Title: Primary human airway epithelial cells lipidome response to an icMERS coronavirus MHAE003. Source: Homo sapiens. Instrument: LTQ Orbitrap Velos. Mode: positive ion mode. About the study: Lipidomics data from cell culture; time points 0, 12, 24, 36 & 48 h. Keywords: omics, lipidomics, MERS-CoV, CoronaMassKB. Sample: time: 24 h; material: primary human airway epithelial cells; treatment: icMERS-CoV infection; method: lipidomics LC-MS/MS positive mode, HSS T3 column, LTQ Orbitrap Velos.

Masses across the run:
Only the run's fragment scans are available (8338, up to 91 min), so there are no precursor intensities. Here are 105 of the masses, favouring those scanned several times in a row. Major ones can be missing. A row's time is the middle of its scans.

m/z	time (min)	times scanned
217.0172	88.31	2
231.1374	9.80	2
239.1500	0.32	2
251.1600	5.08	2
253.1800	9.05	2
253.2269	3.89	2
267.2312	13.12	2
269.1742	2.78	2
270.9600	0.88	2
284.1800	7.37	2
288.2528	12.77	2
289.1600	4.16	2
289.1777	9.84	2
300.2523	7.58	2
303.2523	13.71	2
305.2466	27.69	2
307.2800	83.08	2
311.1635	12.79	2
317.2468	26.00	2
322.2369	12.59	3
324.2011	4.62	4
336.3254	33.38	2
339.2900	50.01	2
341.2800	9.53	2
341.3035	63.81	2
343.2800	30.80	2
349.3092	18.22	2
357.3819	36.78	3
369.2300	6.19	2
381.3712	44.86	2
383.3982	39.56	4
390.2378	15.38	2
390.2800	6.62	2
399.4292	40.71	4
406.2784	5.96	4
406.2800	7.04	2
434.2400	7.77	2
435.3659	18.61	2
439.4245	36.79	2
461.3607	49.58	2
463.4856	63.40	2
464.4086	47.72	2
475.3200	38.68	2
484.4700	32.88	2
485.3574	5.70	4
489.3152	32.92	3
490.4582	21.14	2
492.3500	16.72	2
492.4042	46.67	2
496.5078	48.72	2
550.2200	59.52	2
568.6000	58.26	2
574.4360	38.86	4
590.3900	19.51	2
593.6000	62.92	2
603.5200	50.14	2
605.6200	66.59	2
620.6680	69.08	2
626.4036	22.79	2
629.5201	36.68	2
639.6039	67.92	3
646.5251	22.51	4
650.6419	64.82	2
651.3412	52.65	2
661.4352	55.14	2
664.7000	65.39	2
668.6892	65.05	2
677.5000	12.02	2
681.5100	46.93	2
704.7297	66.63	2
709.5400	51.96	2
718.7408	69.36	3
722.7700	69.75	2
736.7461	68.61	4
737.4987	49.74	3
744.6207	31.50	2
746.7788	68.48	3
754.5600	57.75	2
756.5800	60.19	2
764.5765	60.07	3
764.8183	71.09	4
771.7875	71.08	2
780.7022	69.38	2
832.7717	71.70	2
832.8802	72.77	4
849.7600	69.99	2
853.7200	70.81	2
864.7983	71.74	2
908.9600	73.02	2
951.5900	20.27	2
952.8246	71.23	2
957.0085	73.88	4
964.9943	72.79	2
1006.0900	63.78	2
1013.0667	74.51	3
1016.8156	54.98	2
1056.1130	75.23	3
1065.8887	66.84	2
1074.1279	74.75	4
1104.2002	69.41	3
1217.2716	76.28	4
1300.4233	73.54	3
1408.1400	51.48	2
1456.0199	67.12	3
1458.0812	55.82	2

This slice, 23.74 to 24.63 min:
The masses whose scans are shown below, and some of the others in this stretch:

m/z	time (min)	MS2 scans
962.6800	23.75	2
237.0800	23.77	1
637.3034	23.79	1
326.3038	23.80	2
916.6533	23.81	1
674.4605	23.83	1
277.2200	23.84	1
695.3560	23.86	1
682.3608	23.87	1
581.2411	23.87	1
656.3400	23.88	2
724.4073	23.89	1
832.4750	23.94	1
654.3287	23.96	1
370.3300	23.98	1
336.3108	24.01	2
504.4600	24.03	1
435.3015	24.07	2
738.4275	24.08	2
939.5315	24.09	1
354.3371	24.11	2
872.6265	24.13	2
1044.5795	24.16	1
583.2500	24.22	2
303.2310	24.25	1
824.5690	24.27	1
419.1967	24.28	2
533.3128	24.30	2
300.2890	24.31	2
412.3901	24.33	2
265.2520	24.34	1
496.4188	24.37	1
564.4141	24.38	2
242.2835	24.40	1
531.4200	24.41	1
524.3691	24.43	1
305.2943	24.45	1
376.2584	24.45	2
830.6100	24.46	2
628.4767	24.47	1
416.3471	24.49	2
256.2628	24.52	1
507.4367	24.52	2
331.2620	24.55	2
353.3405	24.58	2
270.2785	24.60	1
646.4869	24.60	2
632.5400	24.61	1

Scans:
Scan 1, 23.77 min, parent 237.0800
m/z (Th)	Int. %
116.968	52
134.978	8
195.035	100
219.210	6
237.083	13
Reads as inorganic or metal-containing ion. (p = 0.93)

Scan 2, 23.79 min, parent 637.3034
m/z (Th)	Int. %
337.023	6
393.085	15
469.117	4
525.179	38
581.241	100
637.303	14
Ion formula probably C33H51O8P2+. Another ion of the same compound would help confirm this. (p = 0.64).
Annotated peaks:
- 637.303: C33H51O8P2+ (precursor)
- 581.241: C29H43O8P2+
- 525.179: C25H35O8P2+
- 469.117: C21H27O8P2+
- 393.085: C15H23O8P2+

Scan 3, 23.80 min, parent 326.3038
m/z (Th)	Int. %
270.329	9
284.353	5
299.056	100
Ion formula probably C20H40NO2+. Some main peaks are unassigned, so the spectrum may be mixed.

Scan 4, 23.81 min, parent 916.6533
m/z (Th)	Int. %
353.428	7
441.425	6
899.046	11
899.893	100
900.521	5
Ion formula probably C46H94NO16+. A better scan would help confirm this. Some main peaks are unassigned, so the spectrum may be mixed.

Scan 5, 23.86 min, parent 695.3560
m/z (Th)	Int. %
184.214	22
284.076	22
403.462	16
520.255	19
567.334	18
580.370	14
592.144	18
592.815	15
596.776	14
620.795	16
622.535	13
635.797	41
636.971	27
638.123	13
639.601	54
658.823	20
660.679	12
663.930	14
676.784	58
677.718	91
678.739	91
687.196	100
Ion formula probably C35H57N2O8P2+. Another ion of the same compound would help confirm this. Some main peaks are unassigned, so the spectrum may be mixed.

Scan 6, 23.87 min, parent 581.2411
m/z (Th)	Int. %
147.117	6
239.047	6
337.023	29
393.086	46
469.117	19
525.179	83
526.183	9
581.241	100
Precursor loses C4H8 to 525.179. By mass alone: 147.117 C11H15+.

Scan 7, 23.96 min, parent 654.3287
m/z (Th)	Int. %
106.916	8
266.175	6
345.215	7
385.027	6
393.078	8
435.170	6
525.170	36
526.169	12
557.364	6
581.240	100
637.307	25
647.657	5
Ion formula probably C33H54NO8P2+. (p = 0.58).
Ranked candidates for C33H50O8P2 [M+NH4]+:
- CC(C)(C)c1ccc(OP2(=O)OCC3(CO2)COP(=O)(Oc2ccc(C(C)(C)C)cc2C(C)(C)C)OC3)c(C(C)(C)C)c1 (0.33)
- none of these (0.67)
Annotated peaks:
- 637.307: C33H51O8P2+
- 581.240: C29H43O8P2+
- 435.170: C19H33O7P2+
- 266.175: C15H24NO3+

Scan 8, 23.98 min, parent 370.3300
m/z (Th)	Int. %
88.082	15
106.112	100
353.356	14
Ion formula probably C22H44NO3+. Some main peaks are unassigned, so the spectrum may be mixed.

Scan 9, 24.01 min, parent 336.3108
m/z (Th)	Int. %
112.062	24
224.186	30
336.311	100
Tentatively CC(C)(C)CC(C)(C)Nc1ncnc(NC(C)(C)CC(C)(C)C)n1 (C19H37N5, [M+H]+). (p = 0.51). Class: Triazines.
Ranked candidates for C19H37N5 [M+H]+:
- CC(C)(C)CC(C)(C)Nc1ncnc(NC(C)(C)CC(C)(C)C)n1 (0.51)
- 2-N,4-N-bis(2-ethylhexyl)-1,3,5-triazine-2,4-diamine, CCCCC(CC)CNc1ncnc(NCC(CC)CCCC)n1 (0.06)
- CCC(C)(C)C(C)(C)Nc1ncnc(NC(C)(C)C(C)(C)CC)n1 (0.03)
- none of these (0.40)
Annotated peaks:
- 336.311: C19H38N5+ (precursor)
- 224.186: C11H22N5+

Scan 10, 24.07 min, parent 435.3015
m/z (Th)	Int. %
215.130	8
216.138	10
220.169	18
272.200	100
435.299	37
Ion C28H39N2O2+, likely [M+H]+ of C28H38N2O2; structure open. (p = 0.89).
Annotated peaks:
- 435.299: C28H39N2O2+ (precursor)
- 272.200: C18H26NO+
- 220.169: C14H22NO+
- 216.138: C14H18NO+

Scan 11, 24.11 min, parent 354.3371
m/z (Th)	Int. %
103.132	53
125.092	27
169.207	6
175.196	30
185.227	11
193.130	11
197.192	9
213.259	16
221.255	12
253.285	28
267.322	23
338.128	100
Ion formula C22H44NO2+; adduct and structure open. A better scan would help confirm this. Some main peaks are unassigned, so the spectrum may be mixed.

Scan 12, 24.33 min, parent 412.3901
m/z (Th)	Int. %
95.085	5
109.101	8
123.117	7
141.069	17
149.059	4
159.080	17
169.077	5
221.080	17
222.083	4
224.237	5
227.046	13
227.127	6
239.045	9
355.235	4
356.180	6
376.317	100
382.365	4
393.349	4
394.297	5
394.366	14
By mass alone: 141.069 C11H9+, 123.117 C9H15+, 109.101 C8H13+, 95.085 C7H11+.

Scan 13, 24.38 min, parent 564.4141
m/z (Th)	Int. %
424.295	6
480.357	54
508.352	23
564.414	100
Ion formula probably C35H54N3O3+. (p = 0.52).
Annotated peaks:
- 564.414: C35H54N3O3+ (precursor)
- 508.352: C31H46N3O3+
- 480.357: C30H46N3O2+
- 424.295: C26H38N3O2+

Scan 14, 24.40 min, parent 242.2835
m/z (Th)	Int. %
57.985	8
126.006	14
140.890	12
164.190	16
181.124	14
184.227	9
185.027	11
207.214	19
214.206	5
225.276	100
Ion formula probably C16H36N+.

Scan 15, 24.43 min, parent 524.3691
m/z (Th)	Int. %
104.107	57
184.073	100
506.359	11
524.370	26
LPC 18:0, C26H54NO7P, [M+H]+; lysophosphatidylcholine by its class-specific fragments.
Annotated peaks:
- 524.370: C26H55NO7P+ (precursor)
- 506.359: C26H53NO6P+
- 184.073: C5H15NO4P+
- 104.107: C5H14NO+

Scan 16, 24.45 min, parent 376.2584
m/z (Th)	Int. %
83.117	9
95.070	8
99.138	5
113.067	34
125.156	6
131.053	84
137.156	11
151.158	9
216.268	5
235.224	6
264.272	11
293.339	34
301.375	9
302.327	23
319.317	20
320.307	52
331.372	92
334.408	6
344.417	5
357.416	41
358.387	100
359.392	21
Ion formula probably C21H34N3O3+. A better scan would help confirm this.

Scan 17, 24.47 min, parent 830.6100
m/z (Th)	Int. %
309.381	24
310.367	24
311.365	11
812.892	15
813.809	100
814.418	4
Ion formula probably C42H86NO14+. The selected precursor is its M+2 isotope peak.

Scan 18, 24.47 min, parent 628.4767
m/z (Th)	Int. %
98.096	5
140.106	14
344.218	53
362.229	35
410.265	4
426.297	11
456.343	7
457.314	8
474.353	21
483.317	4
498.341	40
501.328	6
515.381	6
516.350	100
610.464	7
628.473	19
Candidate ion formulas, none certain: C35H66NO8+, score 0.75. The first would be C35H65NO8 as [M+H]+. Assuming C35H66NO8+: fragment formulas: 610.464 C35H64NO7+, 516.350 C27H50NO8+, 498.341 C27H48NO7+, 457.314 C25H45O7+, 140.106 C8H14NO+, 98.096 C6H12N+.

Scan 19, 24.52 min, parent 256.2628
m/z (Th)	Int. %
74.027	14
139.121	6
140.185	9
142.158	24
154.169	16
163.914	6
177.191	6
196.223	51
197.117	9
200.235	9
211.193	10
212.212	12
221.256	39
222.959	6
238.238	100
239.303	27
Ion formula probably C16H34NO+. Some main peaks are unassigned, so the spectrum may be mixed.

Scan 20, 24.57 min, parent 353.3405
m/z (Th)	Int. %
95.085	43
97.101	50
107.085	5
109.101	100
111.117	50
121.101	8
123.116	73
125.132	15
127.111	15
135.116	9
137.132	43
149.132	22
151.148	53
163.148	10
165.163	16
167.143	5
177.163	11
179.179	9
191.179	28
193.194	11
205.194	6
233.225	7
Ion C23H45O2+, likely [M+H]+ of C23H44O2; structure open. (p = 0.93).
Annotated peaks:
- 193.194: C14H25+
- 191.179: C14H23+
- 179.179: C13H23+
- 177.163: C13H21+
- 167.143: C11H19O+
- 165.163: C12H21+
- 163.148: C12H19+
- 151.148: C11H19+
- 149.132: C11H17+
- 137.132: C10H17+
- 135.116: C10H15+
- 127.111: C8H15O+
- 125.132: C9H17+
- 123.116: C9H15+
- 121.101: C9H13+
- 111.117: C8H15+
- 109.101: C8H13+
- 107.085: C8H11+
- 97.101: C7H13+
- 95.085: C7H11+

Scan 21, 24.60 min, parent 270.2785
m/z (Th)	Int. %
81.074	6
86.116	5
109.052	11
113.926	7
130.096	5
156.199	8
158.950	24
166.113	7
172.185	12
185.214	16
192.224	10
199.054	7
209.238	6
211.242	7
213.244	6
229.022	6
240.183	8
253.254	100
Ion formula probably C17H36NO+.

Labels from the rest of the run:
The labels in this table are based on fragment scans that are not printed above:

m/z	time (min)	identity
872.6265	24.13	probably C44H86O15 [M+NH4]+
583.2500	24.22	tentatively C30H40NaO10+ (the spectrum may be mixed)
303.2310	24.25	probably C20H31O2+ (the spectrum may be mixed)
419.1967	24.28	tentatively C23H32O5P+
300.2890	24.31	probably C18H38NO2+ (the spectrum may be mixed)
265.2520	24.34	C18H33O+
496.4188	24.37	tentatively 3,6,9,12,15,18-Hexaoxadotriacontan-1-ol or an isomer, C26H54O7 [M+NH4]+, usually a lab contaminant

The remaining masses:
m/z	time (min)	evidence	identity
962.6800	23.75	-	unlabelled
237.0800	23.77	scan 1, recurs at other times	probably an inorganic or metal-containing ion (perhaps background, or a peak's tail)
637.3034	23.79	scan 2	tentatively C33H51O8P2+
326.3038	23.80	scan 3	tentatively C20H40NO2+ (the spectrum may be mixed)
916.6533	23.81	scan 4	tentatively C46H94NO16+ (the spectrum may be mixed)
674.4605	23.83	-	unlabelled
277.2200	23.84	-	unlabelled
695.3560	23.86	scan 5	tentatively C35H57N2O8P2+ (the spectrum may be mixed)
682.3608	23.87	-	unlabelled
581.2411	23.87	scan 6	unlabelled
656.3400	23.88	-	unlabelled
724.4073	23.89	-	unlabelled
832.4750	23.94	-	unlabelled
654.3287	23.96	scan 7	tentatively C33H54NO8P2+
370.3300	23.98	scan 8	tentatively C22H44NO3+ (the spectrum may be mixed)
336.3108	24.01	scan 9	tentatively CC(C)(C)CC(C)(C)Nc1ncnc(NC(C)(C)CC(C)(C)C)n1, C19H37N5 [M+H]+, usually a lab contaminant
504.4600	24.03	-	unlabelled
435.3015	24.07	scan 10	probably C28H38N2O2 [M+H]+
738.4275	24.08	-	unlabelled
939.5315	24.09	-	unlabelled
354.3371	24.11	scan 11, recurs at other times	probably C22H44NO2+ (the spectrum may be mixed) (perhaps background, or a peak's tail)
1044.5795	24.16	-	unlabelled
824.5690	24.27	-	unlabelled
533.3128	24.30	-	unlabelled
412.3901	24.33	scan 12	unlabelled
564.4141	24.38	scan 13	tentatively C35H54N3O3+
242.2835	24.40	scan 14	tentatively C16H36N+
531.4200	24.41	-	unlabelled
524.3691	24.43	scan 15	LPC 18:0, C26H54NO7P [M+H]+
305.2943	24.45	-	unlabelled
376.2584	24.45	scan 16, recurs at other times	tentatively C21H34N3O3+ (perhaps background, or a peak's tail)
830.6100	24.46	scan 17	perhaps an isotope peak of C42H86NO14+
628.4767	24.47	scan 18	unlabelled
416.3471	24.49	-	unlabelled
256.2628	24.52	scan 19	tentatively C16H34NO+ (the spectrum may be mixed)
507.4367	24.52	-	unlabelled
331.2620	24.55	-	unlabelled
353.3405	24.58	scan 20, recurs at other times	probably C23H44O2 [M+H]+ (perhaps background, or a peak's tail)
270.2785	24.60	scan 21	tentatively C17H36NO+
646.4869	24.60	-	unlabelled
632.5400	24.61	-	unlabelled